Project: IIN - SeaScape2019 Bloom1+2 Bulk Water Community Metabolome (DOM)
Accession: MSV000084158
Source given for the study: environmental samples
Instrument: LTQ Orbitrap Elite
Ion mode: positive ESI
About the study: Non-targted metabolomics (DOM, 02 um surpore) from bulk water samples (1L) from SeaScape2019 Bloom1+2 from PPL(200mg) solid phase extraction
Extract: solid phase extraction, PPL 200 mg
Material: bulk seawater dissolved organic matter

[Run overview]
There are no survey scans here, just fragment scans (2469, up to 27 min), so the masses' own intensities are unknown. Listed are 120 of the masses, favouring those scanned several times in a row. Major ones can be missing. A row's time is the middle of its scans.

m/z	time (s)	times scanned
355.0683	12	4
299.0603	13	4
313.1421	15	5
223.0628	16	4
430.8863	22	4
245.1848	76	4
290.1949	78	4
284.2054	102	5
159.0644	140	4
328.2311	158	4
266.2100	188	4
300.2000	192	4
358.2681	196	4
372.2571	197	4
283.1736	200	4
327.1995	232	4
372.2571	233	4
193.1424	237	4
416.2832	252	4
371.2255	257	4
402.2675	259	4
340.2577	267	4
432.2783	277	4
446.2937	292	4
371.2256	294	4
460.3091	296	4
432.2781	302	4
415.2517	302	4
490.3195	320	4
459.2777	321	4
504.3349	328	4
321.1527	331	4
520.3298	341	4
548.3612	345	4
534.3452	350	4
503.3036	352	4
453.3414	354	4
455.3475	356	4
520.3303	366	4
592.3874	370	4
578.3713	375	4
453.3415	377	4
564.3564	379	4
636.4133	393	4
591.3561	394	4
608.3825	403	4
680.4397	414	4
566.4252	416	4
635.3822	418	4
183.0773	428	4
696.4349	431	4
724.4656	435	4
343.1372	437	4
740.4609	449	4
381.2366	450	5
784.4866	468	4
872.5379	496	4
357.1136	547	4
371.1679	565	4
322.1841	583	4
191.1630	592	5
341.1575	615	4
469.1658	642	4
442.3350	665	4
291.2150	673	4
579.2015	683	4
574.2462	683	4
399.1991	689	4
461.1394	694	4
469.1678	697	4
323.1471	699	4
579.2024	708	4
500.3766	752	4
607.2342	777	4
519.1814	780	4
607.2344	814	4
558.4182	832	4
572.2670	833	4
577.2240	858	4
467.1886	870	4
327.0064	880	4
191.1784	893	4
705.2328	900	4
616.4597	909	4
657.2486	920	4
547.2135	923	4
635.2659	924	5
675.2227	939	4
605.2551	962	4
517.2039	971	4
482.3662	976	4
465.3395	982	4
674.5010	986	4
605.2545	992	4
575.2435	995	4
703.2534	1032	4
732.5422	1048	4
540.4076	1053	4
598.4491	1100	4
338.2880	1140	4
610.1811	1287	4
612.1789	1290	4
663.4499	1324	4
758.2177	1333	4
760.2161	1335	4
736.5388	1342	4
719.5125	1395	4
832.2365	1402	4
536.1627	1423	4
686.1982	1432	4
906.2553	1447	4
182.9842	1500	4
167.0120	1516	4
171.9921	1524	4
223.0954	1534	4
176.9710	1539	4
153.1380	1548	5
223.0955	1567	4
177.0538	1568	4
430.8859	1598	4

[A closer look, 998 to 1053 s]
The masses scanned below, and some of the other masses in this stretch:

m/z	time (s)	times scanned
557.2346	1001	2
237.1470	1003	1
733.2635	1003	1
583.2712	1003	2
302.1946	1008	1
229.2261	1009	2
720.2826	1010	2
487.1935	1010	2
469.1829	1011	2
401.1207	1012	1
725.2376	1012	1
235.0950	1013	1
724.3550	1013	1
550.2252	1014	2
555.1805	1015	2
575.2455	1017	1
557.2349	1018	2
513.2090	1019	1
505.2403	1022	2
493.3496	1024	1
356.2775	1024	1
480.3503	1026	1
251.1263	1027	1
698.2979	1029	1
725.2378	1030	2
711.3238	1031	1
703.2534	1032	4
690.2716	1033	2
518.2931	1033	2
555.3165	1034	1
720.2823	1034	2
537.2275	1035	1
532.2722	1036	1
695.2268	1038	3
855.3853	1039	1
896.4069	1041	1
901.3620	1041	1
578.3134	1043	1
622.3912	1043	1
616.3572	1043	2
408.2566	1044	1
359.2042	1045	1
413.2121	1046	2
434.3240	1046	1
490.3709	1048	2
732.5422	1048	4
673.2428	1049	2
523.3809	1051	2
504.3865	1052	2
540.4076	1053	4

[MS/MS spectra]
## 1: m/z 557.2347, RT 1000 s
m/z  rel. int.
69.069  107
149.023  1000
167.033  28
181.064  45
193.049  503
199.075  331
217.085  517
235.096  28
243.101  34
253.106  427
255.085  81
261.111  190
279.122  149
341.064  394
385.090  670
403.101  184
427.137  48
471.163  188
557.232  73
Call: Ion formula probably C30H37O10+.
Annotated peaks:
  m/z 557.232 C30H37O10+ (precursor)
  m/z 471.163 C25H27O9+
  m/z 427.137 C23H23O8+
  m/z 403.101 C20H19O9+
  m/z 385.090 C20H17O8+
  m/z 341.064 C18H13O7+
  m/z 279.122 C15H19O5+
  m/z 261.111 C15H17O4+
  m/z 255.085 C12H15O6+
  m/z 253.106 C13H17O5+
  m/z 217.085 C13H13O3+
  m/z 199.075 C13H11O2+
  m/z 193.049 C10H9O4+
  m/z 181.064 C13H9O+
  m/z 149.023 C8H5O3+
  m/z 69.069 C5H9+

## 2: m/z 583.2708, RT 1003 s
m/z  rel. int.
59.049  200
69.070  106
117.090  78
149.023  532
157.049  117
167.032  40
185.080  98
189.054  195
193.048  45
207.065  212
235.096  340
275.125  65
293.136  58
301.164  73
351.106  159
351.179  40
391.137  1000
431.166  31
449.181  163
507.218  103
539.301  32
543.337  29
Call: Ion formula probably C29H43O12+.
Annotated peaks:
  m/z 449.181 C23H29O9+
  m/z 391.137 C20H23O8+
  m/z 351.179 C19H27O6+
  m/z 351.106 C17H19O8+
  m/z 301.164 C15H25O6+
  m/z 235.096 C13H15O4+
  m/z 207.065 C11H11O4+
  m/z 193.048 C10H9O4+
  m/z 189.054 C11H9O3+
  m/z 185.080 C9H13O4+
  m/z 157.049 C7H9O4+
  m/z 149.023 C8H5O3+
  m/z 117.090 C6H13O2+
  m/z 69.070 C5H9+
  m/z 59.049 C3H7O+

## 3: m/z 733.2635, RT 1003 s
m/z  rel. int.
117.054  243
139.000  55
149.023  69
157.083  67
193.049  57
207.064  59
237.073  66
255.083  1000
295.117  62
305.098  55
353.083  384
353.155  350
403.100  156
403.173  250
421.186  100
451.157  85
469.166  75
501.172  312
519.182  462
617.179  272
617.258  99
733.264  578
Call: C34H46NaO16+; most likely C34H46O16 as [M+Na]+. No structure assigned. Likely class: Carboxylic acids and derivatives.
Annotated peaks:
  m/z 733.264 C34H46NaO16+ (precursor)
  m/z 469.166 C20H30NaO11+
  m/z 353.155 C16H26NaO7+
  m/z 353.083 C14H18NaO9+
  m/z 305.098 C14H18NaO6+
  m/z 295.117 C15H19O6+
  m/z 255.083 C10H16NaO6+
  m/z 237.073 C10H14NaO5+
  m/z 207.064 C11H11O4+
  m/z 193.049 C10H9O4+
  m/z 157.083 C6H14NaO3+
  m/z 149.023 C8H5O3+
  m/z 139.000 C4H4NaO4+
  m/z 117.054 C5H9O3+

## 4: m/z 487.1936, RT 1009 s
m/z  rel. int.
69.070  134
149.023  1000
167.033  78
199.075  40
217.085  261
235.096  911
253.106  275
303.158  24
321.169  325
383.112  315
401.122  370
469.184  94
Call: Ion formula C26H31O9+; adduct and structure open.
Annotated peaks:
  m/z 469.184 C26H29O8+
  m/z 401.122 C21H21O8+
  m/z 383.112 C21H19O7+
  m/z 321.169 C18H25O5+
  m/z 253.106 C13H17O5+
  m/z 235.096 C13H15O4+
  m/z 217.085 C13H13O3+
  m/z 199.075 C13H11O2+
  m/z 167.033 C8H7O4+
  m/z 149.023 C8H5O3+
  m/z 69.070 C5H9+

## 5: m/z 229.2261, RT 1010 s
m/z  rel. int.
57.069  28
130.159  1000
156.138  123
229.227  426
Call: C13H29N2O+; most likely C13H28N2O as [M+H]+. No structure assigned.
Annotated peaks:
  m/z 229.227 C13H29N2O+ (precursor)
  m/z 156.138 C9H18NO+
  m/z 130.159 C8H20N+
Ranked candidates for C13H28N2O [M+H]+:
  1,1,3-tributylurea, CCCCNC(=O)N(CCCC)CCCC (22%)
  none of these (78%)

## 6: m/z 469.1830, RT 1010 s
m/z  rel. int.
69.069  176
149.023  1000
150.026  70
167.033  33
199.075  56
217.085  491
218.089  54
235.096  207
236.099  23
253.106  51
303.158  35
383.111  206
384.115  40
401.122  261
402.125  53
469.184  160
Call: Ion formula probably C26H29O8+.
Annotated peaks:
  m/z 469.184 C26H29O8+ (precursor)
  m/z 401.122 C21H21O8+
  m/z 383.111 C21H19O7+
  m/z 253.106 C13H17O5+
  m/z 235.096 C13H15O4+
  m/z 217.085 C13H13O3+
  m/z 199.075 C13H11O2+
  m/z 149.023 C8H5O3+
  m/z 69.069 C5H9+

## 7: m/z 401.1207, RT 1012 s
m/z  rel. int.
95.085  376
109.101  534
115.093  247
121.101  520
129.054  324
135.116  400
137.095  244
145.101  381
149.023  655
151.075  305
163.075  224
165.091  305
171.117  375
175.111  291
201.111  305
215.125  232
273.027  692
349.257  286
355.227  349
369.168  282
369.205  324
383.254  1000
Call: Ion formula probably C21H21O8+. A better scan would help confirm this.
Annotated peaks:
  m/z 175.111 C12H15O+
  m/z 171.117 C13H15+
  m/z 165.091 C10H13O2+
  m/z 163.075 C10H11O2+
  m/z 151.075 C9H11O2+
  m/z 149.023 C8H5O3+
  m/z 145.101 C11H13+
  m/z 137.095 C9H13O+
  m/z 135.116 C10H15+
  m/z 129.054 C6H9O3+
  m/z 121.101 C9H13+
  m/z 109.101 C8H13+
  m/z 95.085 C7H11+

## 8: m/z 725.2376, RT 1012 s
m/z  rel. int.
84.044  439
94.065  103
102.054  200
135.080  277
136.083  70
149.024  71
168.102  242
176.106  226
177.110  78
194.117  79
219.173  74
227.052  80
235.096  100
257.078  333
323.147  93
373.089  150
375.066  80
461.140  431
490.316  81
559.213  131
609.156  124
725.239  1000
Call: C35H42NaO15+; most likely C35H42O15 as [M+Na]+. No structure assigned.
Annotated peaks:
  m/z 725.239 C35H42NaO15+ (precursor)
  m/z 609.156 C29H30NaO13+
  m/z 461.140 C21H26NaO10+
  m/z 375.066 C16H16NaO9+
  m/z 373.089 C17H18NaO8+
  m/z 257.078 C13H14NaO4+
  m/z 235.096 C13H15O4+
  m/z 227.052 C8H12NaO6+
  m/z 219.173 C15H23O+
  m/z 149.024 C8H5O3+
  m/z 135.080 C9H11O+

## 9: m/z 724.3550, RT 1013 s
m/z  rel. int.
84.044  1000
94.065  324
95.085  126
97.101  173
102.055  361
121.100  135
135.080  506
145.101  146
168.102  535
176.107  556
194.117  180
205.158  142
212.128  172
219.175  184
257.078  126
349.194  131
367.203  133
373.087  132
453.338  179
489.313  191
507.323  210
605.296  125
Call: By mass alone: 145.101 C11H13+, 135.080 C9H11O+, 121.100 C9H13+, 102.055 C4H8NO2+, 97.101 C7H13+, 95.085 C7H11+, 94.065 C6H8N+, 84.044 C4H6NO+. Possible markers: 84.044 (glutamate or glutamine fragment). Candidate ion formulas, none certain: C42H50N3O8+, score 0.10. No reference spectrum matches.

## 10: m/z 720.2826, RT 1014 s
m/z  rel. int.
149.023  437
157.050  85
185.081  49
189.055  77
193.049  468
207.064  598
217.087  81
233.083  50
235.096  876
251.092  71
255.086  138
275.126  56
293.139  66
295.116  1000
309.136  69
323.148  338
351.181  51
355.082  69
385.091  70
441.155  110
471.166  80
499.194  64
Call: Appears at about the same time as scan 8, and the two masses fit one molecule, C35H42O15, as [M+Na]+ there and [M+NH4]+ here. That would make the ion C35H46NO15+.
Annotated peaks:
  m/z 499.194 C27H31O9+
  m/z 385.091 C20H17O8+
  m/z 323.148 C17H23O6+
  m/z 295.116 C15H19O6+
  m/z 293.139 C16H21O5+
  m/z 275.126 C16H19O4+
  m/z 255.086 C12H15O6+
  m/z 251.092 C13H15O5+
  m/z 235.096 C13H15O4+
  m/z 207.064 C11H11O4+
  m/z 193.049 C10H9O4+
  m/z 157.050 C7H9O4+
  m/z 149.023 C8H5O3+

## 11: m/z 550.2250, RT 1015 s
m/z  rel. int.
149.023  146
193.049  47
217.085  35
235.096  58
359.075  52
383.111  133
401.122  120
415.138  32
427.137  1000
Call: C27H36NO11+; most likely C27H32O11 as [M+NH4]+. No structure assigned. Some main peaks are unassigned, so the spectrum may be mixed.

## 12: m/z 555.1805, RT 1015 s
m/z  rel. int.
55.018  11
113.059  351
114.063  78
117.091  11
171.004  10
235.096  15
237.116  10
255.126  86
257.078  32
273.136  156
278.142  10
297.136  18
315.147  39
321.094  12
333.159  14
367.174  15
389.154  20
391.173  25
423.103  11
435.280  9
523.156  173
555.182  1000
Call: Elutes with scan 11, and the two masses fit one molecule, C27H32O11, as [M+NH4]+ there and [M+Na]+ here. That would make the ion C27H32NaO11+.
Annotated peaks:
  m/z 555.182 C27H32NaO11+ (precursor)
  m/z 523.156 C26H28NaO10+
  m/z 367.174 C19H27O7+
  m/z 257.078 C13H14NaO4+
  m/z 235.096 C13H15O4+
  m/z 113.059 C6H9O2+

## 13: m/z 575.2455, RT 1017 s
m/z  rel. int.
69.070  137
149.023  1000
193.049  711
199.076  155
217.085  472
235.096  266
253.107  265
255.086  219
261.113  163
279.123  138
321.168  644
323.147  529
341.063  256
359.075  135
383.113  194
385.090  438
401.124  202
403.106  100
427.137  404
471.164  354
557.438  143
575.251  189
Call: C30H39O11+; most likely C30H38O11 as [M+H]+. No structure assigned.
Annotated peaks:
  m/z 575.251 C30H39O11+ (precursor)
  m/z 471.164 C25H27O9+
  m/z 427.137 C23H23O8+
  m/z 385.090 C20H17O8+
  m/z 359.075 C18H15O8+
  m/z 323.147 C17H23O6+
  m/z 321.168 C18H25O5+
  m/z 255.086 C12H15O6+
  m/z 253.107 C13H17O5+
  m/z 235.096 C13H15O4+
  m/z 217.085 C13H13O3+
  m/z 193.049 C10H9O4+
  m/z 149.023 C8H5O3+
  m/z 69.070 C5H9+

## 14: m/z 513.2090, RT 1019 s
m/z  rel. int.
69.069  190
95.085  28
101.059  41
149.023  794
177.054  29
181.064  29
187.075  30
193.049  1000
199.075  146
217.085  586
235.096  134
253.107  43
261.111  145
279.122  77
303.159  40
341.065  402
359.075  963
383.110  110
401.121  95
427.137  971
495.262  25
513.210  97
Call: Ion formula probably C28H33O9+.
Annotated peaks:
  m/z 513.210 C28H33O9+ (precursor)
  m/z 427.137 C23H23O8+
  m/z 401.121 C21H21O8+
  m/z 383.110 C21H19O7+
  m/z 359.075 C18H15O8+
  m/z 341.065 C18H13O7+
  m/z 279.122 C15H19O5+
  m/z 261.111 C15H17O4+
  m/z 253.107 C13H17O5+
  m/z 235.096 C13H15O4+
  m/z 217.085 C13H13O3+
  m/z 199.075 C13H11O2+
  m/z 193.049 C10H9O4+
  m/z 149.023 C8H5O3+
  m/z 101.059 C5H9O2+
  m/z 69.069 C5H9+

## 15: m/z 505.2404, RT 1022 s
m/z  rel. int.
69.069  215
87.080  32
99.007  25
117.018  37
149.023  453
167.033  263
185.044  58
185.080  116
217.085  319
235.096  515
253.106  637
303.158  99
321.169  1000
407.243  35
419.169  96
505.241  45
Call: Ion formula probably C27H37O9+.
Annotated peaks:
  m/z 505.241 C27H37O9+ (precursor)
  m/z 419.169 C22H27O8+
  m/z 321.169 C18H25O5+
  m/z 303.158 C18H23O4+
  m/z 253.106 C13H17O5+
  m/z 235.096 C13H15O4+
  m/z 217.085 C13H13O3+
  m/z 185.080 C9H13O4+
  m/z 185.044 C8H9O5+
  m/z 167.033 C8H7O4+
  m/z 149.023 C8H5O3+
  m/z 69.069 C5H9+

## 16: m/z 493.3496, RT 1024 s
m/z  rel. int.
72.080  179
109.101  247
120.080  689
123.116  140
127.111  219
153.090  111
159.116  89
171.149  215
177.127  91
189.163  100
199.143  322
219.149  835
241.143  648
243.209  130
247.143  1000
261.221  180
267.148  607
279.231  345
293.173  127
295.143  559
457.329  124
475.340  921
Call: Mass differences fit H2O to 475.340, 2 H2O to 457.329. By mass alone: 171.149 C9H19N2O+, 159.116 C12H15+, 127.111 C8H15O+, 123.116 C9H15+, 120.080 C8H10N+, 109.101 C8H13+, 72.080 C4H10N+. Possible markers: 120.080 (phenylalanine immonium). Formula: undetermined. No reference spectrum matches.

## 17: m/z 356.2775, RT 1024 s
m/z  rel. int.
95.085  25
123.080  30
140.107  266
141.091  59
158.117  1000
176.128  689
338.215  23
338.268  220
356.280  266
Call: Ion formula C20H38NO4+; adduct and structure open.
Annotated peaks:
  m/z 356.280 C20H38NO4+ (precursor)
  m/z 338.268 C20H36NO3+
  m/z 176.128 C8H18NO3+
  m/z 158.117 C8H16NO2+
  m/z 141.091 C8H13O2+
  m/z 140.107 C8H14NO+

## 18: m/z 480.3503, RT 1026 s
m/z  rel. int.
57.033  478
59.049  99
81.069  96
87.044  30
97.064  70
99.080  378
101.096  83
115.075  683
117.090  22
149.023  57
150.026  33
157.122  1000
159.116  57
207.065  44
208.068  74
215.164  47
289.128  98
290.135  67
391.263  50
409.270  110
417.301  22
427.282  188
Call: C24H50NO8+; most likely C24H46O8 as [M+NH4]+. No structure assigned.
Annotated peaks:
  m/z 215.164 C12H23O3+
  m/z 207.065 C11H11O4+
  m/z 159.116 C12H15+
  m/z 157.122 C9H17O2+
  m/z 149.023 C8H5O3+
  m/z 115.075 C6H11O2+
  m/z 101.096 C6H13O+
  m/z 99.080 C6H11O+
  m/z 97.064 C6H9O+
  m/z 81.069 C6H9+
  m/z 59.049 C3H7O+
  m/z 57.033 C3H5O+

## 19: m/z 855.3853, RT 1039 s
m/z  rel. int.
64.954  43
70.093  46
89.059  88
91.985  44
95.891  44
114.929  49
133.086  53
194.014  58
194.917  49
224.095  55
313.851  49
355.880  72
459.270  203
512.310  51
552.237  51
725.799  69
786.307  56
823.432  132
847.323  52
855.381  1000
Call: By mass alone: 133.086 C6H13O3+, 89.059 C4H9O2+. Possible markers: 133.086 (polyethylene glycol unit), 89.059 (polyethylene glycol unit). Formula: undetermined. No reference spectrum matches.

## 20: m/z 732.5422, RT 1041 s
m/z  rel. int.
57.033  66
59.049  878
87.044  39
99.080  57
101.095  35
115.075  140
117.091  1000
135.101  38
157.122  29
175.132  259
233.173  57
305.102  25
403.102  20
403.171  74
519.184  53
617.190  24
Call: C36H74O13, seen as [M+NH4]+; assigned to PPG (12), CC(O)COC(C)COC(C)COC(C)COC(C)COC(C)COC(C)COC(C)COC(C)COC(C)COC(C)COC(C)CO.
Annotated peaks:
  m/z 233.173 C12H25O4+
  m/z 175.132 C9H19O3+
  m/z 117.091 C6H13O2+
  m/z 115.075 C6H11O2+
  m/z 99.080 C6H11O+
  m/z 59.049 C3H7O+
  m/z 57.033 C3H5O+
Ranked candidates for C36H74O13 [M+NH4]+:
  PPG (12), CC(O)COC(C)COC(C)COC(C)COC(C)COC(C)COC(C)COC(C)COC(C)COC(C)COC(C)COC(C)CO (93%)
  none of these (7%)

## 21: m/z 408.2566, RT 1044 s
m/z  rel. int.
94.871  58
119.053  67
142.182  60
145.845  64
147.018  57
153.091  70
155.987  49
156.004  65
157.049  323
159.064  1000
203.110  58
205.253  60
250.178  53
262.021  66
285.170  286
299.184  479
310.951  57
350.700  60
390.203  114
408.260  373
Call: C19H38NO8+; most likely C19H34O8 as [M+NH4]+. No structure assigned. This ion alone may not settle the call.
Annotated peaks:
  m/z 408.260 C19H38NO8+ (precursor)
  m/z 299.184 C16H27O5+
  m/z 159.064 C7H11O4+
  m/z 157.049 C7H9O4+
  m/z 153.091 C9H13O2+

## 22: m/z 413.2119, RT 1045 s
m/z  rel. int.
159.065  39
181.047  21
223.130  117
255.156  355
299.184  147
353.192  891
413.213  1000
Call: Appears at about the same time as scan 21, and together they fit one molecule, C19H34O8, as [M+NH4]+ there and [M+Na]+ here. That would make the ion C19H34NaO8+.
Annotated peaks:
  m/z 413.213 C19H34NaO8+ (precursor)
  m/z 353.192 C17H30NaO6+
  m/z 299.184 C16H27O5+
  m/z 255.156 C12H24NaO4+
  m/z 223.130 C11H20NaO3+
  m/z 159.065 C7H11O4+
Ranked candidates for C19H34O8 [M+Na]+:
  COC(CCCCCCCCC(=O)OC(COC(C)=O)COC(C)=O)OC (in silico) (16%)
  COC(CCCCCCCCC(=O)OCC(COC(C)=O)OC(C)=O)OC (in silico) (3%)
  none of these (81%)

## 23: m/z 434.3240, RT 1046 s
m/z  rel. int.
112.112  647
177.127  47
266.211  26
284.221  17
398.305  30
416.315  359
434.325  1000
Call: Ion formula C26H44NO4+; adduct and structure open. Likely class: Steroids and steroid derivatives.
Annotated peaks:
  m/z 434.325 C26H44NO4+ (precursor)
  m/z 416.315 C26H42NO3+
  m/z 398.305 C26H40NO2+
  m/z 177.127 C12H17O+
  m/z 112.112 C7H14N+

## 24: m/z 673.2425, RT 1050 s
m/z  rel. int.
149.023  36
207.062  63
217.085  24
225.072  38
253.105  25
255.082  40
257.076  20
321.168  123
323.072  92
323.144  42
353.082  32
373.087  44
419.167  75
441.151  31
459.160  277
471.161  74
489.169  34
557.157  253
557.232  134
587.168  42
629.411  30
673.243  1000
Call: C32H42NaO14+; most likely C32H42O14 as [M+Na]+. No structure assigned.
Annotated peaks:
  m/z 673.243 C32H42NaO14+ (precursor)
  m/z 557.232 C28H38NaO10+
  m/z 489.169 C23H30NaO10+
  m/z 471.161 C23H28NaO9+
  m/z 459.160 C22H28NaO9+
  m/z 441.151 C22H26NaO8+
  m/z 373.087 C17H18NaO8+
  m/z 353.082 C14H18NaO9+
  m/z 323.144 C15H24NaO6+
  m/z 323.072 C13H16NaO8+
  m/z 321.168 C18H25O5+
  m/z 257.076 C13H14NaO4+
  m/z 255.082 C10H16NaO6+
  m/z 253.105 C11H18NaO5+
  m/z 225.072 C9H14NaO5+
  m/z 217.085 C13H13O3+
  m/z 207.062 C9H12NaO4+
  m/z 149.023 C8H5O3+

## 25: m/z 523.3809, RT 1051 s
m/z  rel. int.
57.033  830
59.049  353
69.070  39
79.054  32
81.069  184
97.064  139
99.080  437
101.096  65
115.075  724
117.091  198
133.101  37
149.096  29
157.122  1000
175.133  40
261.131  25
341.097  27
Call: Ion formula C27H55O9+; adduct and structure open.
Annotated peaks:
  m/z 175.133 C9H19O3+
  m/z 157.122 C9H17O2+
  m/z 117.091 C6H13O2+
  m/z 115.075 C6H11O2+
  m/z 101.096 C6H13O+
  m/z 99.080 C6H11O+
  m/z 97.064 C6H9O+
  m/z 81.069 C6H9+
  m/z 59.049 C3H7O+
  m/z 57.033 C3H5O+

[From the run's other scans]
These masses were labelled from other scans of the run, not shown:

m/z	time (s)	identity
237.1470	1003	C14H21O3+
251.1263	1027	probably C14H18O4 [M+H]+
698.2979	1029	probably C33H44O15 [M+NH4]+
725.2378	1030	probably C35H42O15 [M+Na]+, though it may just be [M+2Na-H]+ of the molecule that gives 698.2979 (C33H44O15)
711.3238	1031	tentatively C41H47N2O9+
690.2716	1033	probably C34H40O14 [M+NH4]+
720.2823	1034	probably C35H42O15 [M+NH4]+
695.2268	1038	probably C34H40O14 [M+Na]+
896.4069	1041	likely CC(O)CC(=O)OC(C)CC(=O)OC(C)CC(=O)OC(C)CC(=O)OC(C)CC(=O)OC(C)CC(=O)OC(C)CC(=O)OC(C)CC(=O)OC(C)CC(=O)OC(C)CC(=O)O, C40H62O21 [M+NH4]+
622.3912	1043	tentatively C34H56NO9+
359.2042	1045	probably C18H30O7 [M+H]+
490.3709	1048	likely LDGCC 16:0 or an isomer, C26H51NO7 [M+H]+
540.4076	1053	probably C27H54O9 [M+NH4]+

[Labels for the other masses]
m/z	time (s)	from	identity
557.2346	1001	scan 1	tentatively C30H37O10+
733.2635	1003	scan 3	probably C34H46O16 [M+Na]+
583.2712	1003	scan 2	tentatively C29H43O12+
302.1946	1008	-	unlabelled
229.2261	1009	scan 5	probably C13H28N2O [M+H]+
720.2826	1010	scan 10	probably C35H42O15 [M+NH4]+
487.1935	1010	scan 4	C26H31O9+
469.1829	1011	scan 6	tentatively C26H29O8+
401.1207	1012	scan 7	tentatively C21H21O8+
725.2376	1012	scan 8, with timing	probably [M+Na]+ of the molecule that gives 720.2826 (C35H42O15)
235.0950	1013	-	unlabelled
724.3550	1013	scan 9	unlabelled
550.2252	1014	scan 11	probably C27H32O11 [M+NH4]+ (the spectrum may be mixed)
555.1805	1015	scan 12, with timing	probably [M+Na]+ of the molecule that gives 550.2252 (C27H32O11)
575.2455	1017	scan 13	probably C30H38O11 [M+H]+
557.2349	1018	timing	probably [M+H-H2O]+ of the molecule that gives 575.2455 (C30H38O11)
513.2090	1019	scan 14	tentatively C28H33O9+
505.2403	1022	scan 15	tentatively C27H37O9+
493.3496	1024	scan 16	unlabelled
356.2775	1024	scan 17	C20H38NO4+
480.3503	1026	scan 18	probably C24H46O8 [M+NH4]+
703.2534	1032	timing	probably [M+Na]+ of the molecule that gives 698.2979 (C33H44O15)
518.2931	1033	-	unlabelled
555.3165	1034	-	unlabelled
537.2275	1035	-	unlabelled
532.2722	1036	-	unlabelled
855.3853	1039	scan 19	unlabelled
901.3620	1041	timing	probably [M+Na]+ of the molecule that gives 896.4069 (C40H62O21)
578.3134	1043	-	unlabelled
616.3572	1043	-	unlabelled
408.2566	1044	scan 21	probably C19H34O8 [M+NH4]+
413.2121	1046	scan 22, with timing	probably [M+Na]+ of the molecule that gives 408.2566 (C19H34O8)
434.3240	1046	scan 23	C26H44NO4+
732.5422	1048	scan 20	PPG (12), C36H74O13 [M+NH4]+, usually a lab contaminant
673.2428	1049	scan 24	probably C32H42O14 [M+Na]+
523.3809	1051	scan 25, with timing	probably [M+H]+ of the molecule that gives 540.4076 (C27H54O9)
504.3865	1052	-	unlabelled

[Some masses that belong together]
- At 1010 s, 2 masses probably come from one molecule, C35H42O15: 720.2826 [M+NH4]+ and 725.2376 [M+Na]+.
- At 1014 s, 2 masses probably come from one molecule, C27H32O11: 550.2252 [M+NH4]+ and 555.1805 [M+Na]+.
- At 1017 s, 2 masses probably come from one molecule, C30H38O11: 575.2455 [M+H]+ and 557.2349 [M+H-H2O]+.
- At 1029 s, 2 masses probably come from one molecule, C33H44O15: 698.2979 [M+NH4]+ and 703.2534 [M+Na]+.
- At 1041 s, 2 masses probably come from one molecule, likely CC(O)CC(=O)OC(C)CC(=O)OC(C)CC(=O)OC(C)CC(=O)OC(C)CC(=O)OC(C)CC(=O)OC(C)CC(=O)OC(C)CC(=O)OC(C)CC(=O)OC(C)CC(=O)O (C40H62O21): 896.4069 [M+NH4]+ and 901.3620 [M+Na]+.
- At 1044 s, 2 masses probably come from one molecule, C19H34O8: 408.2566 [M+NH4]+ and 413.2121 [M+Na]+.
- At 1053 s, 2 masses probably come from one molecule, C27H54O9: 540.4076 [M+NH4]+ and 523.3809 [M+H]+.